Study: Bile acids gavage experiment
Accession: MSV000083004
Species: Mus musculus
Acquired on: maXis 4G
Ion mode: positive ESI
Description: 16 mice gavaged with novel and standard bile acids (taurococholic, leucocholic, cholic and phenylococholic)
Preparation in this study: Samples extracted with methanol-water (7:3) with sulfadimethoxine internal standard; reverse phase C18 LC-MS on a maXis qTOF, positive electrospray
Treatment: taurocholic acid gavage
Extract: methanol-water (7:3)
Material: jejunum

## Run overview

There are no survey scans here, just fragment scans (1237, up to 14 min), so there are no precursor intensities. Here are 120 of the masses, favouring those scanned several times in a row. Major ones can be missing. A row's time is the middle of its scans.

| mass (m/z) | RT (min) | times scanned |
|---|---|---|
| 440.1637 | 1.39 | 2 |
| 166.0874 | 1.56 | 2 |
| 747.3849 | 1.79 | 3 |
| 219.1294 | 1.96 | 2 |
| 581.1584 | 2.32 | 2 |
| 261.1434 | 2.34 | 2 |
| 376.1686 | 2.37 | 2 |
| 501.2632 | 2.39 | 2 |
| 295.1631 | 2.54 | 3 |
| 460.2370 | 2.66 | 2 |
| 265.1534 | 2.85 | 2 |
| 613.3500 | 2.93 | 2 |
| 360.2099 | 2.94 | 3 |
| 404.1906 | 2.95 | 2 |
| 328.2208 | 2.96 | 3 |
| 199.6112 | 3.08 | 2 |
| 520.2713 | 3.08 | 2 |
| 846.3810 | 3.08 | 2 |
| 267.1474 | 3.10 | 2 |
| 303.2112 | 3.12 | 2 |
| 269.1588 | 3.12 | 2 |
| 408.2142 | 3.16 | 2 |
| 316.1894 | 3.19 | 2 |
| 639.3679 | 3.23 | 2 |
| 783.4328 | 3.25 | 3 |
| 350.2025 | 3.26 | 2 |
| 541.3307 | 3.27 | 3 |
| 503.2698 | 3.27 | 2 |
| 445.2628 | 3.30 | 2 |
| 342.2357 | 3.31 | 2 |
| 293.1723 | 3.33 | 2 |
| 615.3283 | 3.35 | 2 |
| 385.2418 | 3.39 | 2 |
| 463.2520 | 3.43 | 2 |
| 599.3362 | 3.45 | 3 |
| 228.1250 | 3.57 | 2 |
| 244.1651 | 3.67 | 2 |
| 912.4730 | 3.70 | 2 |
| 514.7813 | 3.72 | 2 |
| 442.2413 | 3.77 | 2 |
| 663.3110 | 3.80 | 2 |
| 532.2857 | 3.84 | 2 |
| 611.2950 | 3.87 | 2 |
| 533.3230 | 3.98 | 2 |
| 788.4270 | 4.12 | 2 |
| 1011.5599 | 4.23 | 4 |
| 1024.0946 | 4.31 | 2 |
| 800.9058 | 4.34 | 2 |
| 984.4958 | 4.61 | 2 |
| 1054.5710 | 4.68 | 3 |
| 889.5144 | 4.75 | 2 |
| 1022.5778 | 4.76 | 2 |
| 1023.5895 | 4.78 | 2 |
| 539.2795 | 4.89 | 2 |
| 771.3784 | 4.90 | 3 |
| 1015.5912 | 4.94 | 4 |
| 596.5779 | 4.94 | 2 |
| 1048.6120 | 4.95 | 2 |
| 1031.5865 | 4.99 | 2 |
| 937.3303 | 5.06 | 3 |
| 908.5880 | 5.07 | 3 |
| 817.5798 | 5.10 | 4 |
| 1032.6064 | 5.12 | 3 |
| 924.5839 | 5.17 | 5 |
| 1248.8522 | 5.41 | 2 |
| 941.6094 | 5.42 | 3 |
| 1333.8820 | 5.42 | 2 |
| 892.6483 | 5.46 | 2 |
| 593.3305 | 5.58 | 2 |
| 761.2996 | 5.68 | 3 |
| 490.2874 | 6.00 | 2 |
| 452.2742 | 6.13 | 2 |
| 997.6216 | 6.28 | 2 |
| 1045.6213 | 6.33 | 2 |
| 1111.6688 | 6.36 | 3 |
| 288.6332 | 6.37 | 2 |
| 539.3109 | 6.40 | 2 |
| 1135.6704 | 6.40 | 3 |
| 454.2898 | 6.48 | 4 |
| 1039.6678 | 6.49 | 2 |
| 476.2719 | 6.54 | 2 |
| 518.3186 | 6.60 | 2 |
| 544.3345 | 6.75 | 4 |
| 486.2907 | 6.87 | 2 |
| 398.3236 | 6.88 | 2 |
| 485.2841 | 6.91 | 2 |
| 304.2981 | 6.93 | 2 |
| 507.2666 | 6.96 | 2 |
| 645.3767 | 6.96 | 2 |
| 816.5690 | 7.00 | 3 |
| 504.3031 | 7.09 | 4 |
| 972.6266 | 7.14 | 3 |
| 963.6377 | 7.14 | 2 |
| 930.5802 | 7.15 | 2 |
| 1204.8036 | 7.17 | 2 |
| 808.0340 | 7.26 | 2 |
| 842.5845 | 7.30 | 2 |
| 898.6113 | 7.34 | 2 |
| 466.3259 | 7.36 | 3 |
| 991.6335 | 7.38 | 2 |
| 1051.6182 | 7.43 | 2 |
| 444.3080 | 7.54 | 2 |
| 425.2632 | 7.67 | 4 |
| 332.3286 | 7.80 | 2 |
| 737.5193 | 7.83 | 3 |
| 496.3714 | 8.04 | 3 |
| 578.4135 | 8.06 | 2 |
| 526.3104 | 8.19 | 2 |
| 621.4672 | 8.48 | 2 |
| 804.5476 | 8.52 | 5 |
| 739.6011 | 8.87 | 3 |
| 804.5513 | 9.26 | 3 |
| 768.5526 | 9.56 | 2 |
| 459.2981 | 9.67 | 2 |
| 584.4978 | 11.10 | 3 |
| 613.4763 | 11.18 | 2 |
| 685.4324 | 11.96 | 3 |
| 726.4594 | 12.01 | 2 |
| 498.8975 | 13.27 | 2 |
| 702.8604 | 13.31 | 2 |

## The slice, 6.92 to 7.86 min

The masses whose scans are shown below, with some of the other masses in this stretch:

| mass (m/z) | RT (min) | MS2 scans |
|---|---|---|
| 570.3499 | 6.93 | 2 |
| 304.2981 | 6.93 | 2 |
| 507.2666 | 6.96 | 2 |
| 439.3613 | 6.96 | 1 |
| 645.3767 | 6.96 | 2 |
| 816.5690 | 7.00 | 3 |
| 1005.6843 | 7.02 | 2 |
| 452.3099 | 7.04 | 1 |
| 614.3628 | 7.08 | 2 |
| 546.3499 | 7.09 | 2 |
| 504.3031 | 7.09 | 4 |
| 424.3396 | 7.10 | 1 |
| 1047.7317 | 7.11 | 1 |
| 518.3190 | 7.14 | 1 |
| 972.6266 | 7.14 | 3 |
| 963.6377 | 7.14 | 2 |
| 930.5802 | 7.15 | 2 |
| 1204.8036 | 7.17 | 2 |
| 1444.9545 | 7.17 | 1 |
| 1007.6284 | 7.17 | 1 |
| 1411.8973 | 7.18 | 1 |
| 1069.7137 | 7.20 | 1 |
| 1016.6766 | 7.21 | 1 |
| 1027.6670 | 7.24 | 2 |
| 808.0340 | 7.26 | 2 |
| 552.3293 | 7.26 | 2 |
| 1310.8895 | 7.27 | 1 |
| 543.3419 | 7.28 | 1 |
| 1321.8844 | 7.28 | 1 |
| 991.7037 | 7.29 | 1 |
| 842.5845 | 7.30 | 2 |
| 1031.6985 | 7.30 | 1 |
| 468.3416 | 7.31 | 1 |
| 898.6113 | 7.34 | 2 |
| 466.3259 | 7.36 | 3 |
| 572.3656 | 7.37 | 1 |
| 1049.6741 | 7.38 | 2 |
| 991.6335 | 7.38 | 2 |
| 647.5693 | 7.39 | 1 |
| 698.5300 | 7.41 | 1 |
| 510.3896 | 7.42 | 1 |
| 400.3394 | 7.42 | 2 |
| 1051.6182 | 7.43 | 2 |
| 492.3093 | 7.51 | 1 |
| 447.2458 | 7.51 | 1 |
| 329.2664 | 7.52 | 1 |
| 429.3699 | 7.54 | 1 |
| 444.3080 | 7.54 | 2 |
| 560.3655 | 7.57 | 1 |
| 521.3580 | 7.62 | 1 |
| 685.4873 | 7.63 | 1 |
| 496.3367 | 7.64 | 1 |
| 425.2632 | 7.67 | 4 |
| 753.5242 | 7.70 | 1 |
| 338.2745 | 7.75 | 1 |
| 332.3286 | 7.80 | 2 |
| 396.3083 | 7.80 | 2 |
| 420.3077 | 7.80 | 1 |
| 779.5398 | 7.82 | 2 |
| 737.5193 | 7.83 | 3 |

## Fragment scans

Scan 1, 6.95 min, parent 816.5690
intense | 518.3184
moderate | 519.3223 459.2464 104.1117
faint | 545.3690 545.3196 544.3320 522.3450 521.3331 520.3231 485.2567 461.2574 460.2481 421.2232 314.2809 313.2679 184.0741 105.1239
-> Ion formula probably C44H83NO10P+. This scan alone may not settle the call.

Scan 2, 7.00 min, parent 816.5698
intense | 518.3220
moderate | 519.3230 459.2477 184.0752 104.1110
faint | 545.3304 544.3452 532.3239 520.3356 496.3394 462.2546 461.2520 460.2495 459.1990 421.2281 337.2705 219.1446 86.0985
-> Likely the lipid PC 36:3;O2 (C44H82NO10P, [M+H]+). This scan alone may not settle the call.
Peaks:
184.0752 = C12H10NO+
532.3239 = C23H51NO10P+

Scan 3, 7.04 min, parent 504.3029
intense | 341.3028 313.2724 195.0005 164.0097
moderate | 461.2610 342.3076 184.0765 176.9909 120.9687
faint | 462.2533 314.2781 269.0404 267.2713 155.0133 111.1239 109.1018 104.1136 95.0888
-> Composition C23H48NNaO7P+; not identified further.

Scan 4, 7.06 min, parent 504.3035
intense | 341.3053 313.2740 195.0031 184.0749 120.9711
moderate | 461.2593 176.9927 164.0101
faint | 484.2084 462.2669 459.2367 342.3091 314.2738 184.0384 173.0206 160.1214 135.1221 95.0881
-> Likely the lipid LPE 18:0 (C23H48NO7P, [M+Na]+).
Peaks:
176.9927 = C3H7NaO5P+
184.0749 = C12H10NO+
195.0031 = C3H9NaO6P+
313.2740 = C19H37O3+ (loss of C4H11NNaO4P)
341.3053 = C21H41O3+ (loss of C2H7NNaO4P)

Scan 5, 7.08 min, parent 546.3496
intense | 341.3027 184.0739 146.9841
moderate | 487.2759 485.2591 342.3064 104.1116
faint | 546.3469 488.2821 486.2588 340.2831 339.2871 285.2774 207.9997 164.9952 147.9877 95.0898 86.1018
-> Likely formula C26H54NO7P ([M+Na]+, ion C26H54NNaO7P+). This scan alone may not settle the call.
Peaks:
146.9841 = C4H4O4P+
339.2871 = C19H40NaO3+
340.2831 = C18H39NNaO3+

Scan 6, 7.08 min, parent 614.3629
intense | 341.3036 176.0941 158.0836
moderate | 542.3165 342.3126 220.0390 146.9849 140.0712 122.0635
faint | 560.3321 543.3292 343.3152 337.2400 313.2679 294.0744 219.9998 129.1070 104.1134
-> Ion formula probably C28H57NO11P+. This ion alone may not settle the call.

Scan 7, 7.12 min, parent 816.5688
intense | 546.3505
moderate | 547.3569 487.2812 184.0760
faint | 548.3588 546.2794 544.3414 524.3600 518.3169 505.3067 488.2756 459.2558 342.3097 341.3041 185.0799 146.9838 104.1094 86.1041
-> Likely the lipid PC 36:3;O2 (C44H82NO10P, [M+H]+). This scan alone may not settle the call.
Peaks:
146.9838 = C4H4O4P+
184.0760 = C12H10NO+
341.3041 = C21H41O3+
487.2812 = C25H44O7P+
524.3600 = C29H50NO7+
544.3414 = C28H51NO7P+

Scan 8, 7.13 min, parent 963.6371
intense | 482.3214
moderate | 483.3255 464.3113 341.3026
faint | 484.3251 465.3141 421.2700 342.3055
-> Elutes with scan 4, and together they fit one molecule, C23H48NO7P, as [M+Na]+ there and [2M+H]+ here. The ion is then C46H97N2O14P2+.

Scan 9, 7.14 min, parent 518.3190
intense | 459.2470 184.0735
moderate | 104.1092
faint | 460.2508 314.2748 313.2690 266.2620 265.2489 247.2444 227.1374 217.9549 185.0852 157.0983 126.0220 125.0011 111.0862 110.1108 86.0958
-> Composition C24H50NNaO7P+; not identified further. Likely class: Glycerophospholipids. This scan alone may not settle the call.
Peaks:
86.0958 = C5H12N+
459.2470 = C21H41NaO7P+ (loss of C3H9N)

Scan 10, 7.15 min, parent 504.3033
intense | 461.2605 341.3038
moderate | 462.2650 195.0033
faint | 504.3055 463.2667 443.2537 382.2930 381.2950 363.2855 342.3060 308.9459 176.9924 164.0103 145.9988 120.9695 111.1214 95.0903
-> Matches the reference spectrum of LPE 18:0: C23H48NO7P, ion [M+Na]+.
Peaks:
120.9695 = C2H2O4P+
145.9988 = C2H6NNaO3P+
176.9924 = C3H7NaO5P+
195.0033 = C3H9NaO6P+
341.3038 = C21H41O3+ (loss of C2H7NNaO4P)
443.2537 = C21H41NaO6P+ (loss of C2H7NO)
504.3055 = precursor

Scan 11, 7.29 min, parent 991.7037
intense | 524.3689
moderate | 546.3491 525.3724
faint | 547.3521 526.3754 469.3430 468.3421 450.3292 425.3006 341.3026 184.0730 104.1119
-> Ion formula probably C56H100N2O10P+. This ion alone may not settle the call. Some main peaks are unassigned, so the spectrum may be mixed.

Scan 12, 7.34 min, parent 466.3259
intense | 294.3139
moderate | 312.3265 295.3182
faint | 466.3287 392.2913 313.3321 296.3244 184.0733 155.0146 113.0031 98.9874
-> Composition C23H49NO6P+; not identified further. This scan alone may not settle the call.

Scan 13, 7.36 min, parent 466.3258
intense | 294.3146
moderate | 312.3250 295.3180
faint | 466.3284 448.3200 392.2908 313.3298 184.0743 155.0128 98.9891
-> Composition C23H49NO6P+; not identified further.
Peaks:
294.3146 = C20H40N+ (loss of C3H9O6P)
312.3250 = C20H42NO+ (loss of C3H7O5P)
466.3284 = precursor

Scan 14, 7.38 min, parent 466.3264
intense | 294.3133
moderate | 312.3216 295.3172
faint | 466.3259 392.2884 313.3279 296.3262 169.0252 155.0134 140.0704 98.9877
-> Composition C23H49NO6P+; not identified further. This scan alone may not settle the call.

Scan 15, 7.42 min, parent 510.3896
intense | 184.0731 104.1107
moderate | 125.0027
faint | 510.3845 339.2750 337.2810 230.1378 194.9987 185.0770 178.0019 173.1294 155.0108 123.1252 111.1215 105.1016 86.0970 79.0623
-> Likely the lipid LPC O-18:0 (C26H56NO6P, [M+H]+).
Peaks:
86.0970 = C5H12N+
155.0108 = C3H8O5P+
184.0731 = C5H15NO4P+

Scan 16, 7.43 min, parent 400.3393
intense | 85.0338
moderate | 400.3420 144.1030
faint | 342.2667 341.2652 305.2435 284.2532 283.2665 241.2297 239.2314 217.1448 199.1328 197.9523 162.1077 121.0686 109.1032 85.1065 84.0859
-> Composition C23H46NO4+; not identified further. This scan alone may not settle the call. Some main peaks are unassigned, so the spectrum may be mixed.

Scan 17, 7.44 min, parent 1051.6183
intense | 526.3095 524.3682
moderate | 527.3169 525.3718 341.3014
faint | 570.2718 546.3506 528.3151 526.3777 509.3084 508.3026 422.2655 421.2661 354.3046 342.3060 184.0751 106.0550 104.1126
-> Ion formula probably C48H97N2O18P2+. Some main peaks are unassigned, so the spectrum may be mixed.

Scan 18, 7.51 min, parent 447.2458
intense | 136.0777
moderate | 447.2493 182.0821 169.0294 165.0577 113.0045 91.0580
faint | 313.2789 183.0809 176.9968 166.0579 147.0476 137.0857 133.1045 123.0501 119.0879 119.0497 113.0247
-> Ion formula probably C20H41NaO7P+. This ion alone may not settle the call. Some main peaks are unassigned, so the spectrum may be mixed.

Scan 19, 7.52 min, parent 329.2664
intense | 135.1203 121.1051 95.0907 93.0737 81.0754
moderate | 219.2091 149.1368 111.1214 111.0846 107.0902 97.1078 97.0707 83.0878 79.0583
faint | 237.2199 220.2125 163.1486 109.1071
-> Ion formula probably C19H37O4+. The call may need more than this one scan. Some main peaks are unassigned, so the spectrum may be mixed.

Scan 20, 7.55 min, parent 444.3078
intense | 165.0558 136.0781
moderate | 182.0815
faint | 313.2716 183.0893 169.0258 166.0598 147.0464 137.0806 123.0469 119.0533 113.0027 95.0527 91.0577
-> Composition C27H42NO4+; not identified further. This scan alone may not settle the call. Some main peaks are unassigned, so the spectrum may be mixed.

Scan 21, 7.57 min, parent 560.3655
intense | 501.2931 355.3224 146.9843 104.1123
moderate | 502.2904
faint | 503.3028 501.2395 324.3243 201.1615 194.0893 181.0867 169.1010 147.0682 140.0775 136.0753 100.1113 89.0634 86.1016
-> Tentatively the lipid LPC 19:0 (C27H56NO7P, [M+Na]+).
Peaks:
100.1113 = C6H14N+
136.0753 = C8H10NO+
146.9843 = C4H4O4P+
169.1010 = C13H13+
181.0867 = C10H13O3+
355.3224 = C22H43O3+
501.2931 = C24H47NaO7P+ (loss of C3H9N)
502.2904 = C23H46NNaO7P+ (loss of C4H10)

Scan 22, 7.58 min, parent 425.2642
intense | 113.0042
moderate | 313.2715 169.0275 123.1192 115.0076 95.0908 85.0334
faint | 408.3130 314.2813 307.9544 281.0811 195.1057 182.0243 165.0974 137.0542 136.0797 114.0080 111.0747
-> Ion formula probably C20H42O7P+. This scan alone may not settle the call. Some main peaks are unassigned, so the spectrum may be mixed.

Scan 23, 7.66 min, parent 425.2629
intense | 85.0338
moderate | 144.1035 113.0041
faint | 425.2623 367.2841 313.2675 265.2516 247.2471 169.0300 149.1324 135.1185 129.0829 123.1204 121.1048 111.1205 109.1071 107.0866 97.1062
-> Ion formula probably C20H42O7P+. This scan alone may not settle the call. Some main peaks are unassigned, so the spectrum may be mixed.

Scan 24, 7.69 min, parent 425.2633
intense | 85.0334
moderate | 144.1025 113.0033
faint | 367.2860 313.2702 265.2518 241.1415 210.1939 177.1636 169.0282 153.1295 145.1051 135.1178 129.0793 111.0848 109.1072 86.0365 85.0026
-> Ion formula probably C20H42O7P+. This scan alone may not settle the call. Some main peaks are unassigned, so the spectrum may be mixed.

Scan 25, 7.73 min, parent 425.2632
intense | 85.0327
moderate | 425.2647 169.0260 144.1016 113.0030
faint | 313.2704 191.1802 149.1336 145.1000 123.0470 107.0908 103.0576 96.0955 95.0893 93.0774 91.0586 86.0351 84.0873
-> Ion formula probably C20H42O7P+. This scan alone may not settle the call. Some main peaks are unassigned, so the spectrum may be mixed.

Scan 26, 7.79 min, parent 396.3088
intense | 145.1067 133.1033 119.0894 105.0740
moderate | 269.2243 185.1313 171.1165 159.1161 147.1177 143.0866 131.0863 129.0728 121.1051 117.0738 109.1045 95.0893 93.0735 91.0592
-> Composition C23H42NO4+; not identified further. This scan alone may not settle the call. Some main peaks are unassigned, so the spectrum may be mixed.

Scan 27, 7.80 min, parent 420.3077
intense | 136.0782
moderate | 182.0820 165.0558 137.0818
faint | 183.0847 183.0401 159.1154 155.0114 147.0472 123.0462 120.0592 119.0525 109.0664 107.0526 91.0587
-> Ion formula probably C25H42NO4+. This scan alone may not settle the call. Some main peaks are unassigned, so the spectrum may be mixed.

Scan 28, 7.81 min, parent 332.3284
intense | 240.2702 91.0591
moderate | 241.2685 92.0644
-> Composition C23H42N+; not identified further. This scan alone may not settle the call. Some main peaks are unassigned, so the spectrum may be mixed.

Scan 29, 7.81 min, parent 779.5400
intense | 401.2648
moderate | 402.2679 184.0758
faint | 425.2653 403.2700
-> Ion formula probably C44H77NO8P+. The selected precursor is its M+1 isotope peak.

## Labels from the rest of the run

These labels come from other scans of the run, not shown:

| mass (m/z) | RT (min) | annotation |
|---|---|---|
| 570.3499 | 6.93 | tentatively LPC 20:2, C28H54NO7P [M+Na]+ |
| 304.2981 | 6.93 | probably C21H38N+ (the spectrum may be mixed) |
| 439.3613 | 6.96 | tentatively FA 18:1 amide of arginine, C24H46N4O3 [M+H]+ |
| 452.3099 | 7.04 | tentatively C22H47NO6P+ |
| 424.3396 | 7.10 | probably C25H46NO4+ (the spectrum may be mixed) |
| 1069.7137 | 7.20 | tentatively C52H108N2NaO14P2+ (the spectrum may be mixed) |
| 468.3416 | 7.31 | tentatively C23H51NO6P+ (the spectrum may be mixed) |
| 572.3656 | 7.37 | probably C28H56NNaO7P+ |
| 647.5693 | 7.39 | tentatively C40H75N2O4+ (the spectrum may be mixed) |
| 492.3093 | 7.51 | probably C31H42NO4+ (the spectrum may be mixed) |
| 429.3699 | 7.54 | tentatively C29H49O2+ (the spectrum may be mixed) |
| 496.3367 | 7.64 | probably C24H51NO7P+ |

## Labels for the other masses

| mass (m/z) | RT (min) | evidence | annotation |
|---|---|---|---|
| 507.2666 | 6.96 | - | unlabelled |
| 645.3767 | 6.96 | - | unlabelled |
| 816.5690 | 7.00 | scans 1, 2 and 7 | likely PC 36:3;O2, C44H82NO10P [M+H]+ |
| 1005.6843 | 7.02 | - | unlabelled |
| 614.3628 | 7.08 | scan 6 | tentatively C28H57NO11P+ |
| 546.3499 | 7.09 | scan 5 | probably C26H54NO7P [M+Na]+ |
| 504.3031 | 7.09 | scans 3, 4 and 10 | likely LPE 18:0, C23H48NO7P [M+Na]+ |
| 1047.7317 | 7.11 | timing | probably [2M+H]+ of the molecule that gives 546.3499 (C26H54NO7P) |
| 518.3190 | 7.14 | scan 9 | probably C24H50NNaO7P+ |
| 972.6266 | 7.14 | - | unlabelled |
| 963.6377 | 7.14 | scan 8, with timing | probably [2M+H]+ of the molecule that gives 504.3031 (likely LPE 18:0) |
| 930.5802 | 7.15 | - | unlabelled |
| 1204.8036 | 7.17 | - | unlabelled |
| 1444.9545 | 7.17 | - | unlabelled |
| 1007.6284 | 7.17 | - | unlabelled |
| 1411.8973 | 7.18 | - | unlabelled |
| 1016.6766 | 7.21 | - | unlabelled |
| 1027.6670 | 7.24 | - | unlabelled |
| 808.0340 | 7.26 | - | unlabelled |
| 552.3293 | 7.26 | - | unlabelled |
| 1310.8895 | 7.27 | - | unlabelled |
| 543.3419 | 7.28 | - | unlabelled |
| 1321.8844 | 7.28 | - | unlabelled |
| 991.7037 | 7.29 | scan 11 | tentatively C56H100N2O10P+ (the spectrum may be mixed) |
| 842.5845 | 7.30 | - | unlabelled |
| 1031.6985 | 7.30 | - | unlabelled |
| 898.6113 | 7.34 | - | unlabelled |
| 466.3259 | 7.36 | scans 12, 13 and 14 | probably C23H49NO6P+ |
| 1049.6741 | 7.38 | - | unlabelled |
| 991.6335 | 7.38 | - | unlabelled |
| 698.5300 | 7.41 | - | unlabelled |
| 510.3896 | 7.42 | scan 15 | likely LPC O-18:0, C26H56NO6P [M+H]+ |
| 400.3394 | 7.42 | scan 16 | probably C23H46NO4+ (the spectrum may be mixed) |
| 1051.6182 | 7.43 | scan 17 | tentatively C48H97N2O18P2+ (the spectrum may be mixed) |
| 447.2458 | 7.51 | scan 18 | tentatively C20H41NaO7P+ (the spectrum may be mixed) |
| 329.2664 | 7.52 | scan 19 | tentatively C19H37O4+ (the spectrum may be mixed) |
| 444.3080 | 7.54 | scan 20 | probably C27H42NO4+ (the spectrum may be mixed) |
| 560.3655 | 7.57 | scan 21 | tentatively LPC 19:0, C27H56NO7P [M+Na]+ |
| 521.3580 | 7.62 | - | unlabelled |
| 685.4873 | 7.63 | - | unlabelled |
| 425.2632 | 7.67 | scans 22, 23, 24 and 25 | tentatively C20H42O7P+ (the spectrum may be mixed) |
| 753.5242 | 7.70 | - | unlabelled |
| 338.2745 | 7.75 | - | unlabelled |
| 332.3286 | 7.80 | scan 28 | probably C23H42N+ (the spectrum may be mixed) |
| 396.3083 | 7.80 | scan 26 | probably C23H42NO4+ (the spectrum may be mixed) |
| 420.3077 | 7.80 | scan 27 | tentatively C25H42NO4+ (the spectrum may be mixed) |
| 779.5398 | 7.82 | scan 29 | perhaps an isotope peak of C44H77NO8P+ |
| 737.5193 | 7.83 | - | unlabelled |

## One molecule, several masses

- At 7.09 min, 2 masses probably come from one molecule, C26H54NO7P: 546.3499 [M+Na]+ and 1047.7317 [2M+H]+.
- At 7.09 min, 2 masses probably come from one molecule, likely LPE 18:0 (C23H48NO7P): 504.3031 [M+Na]+ and 963.6377 [2M+H]+.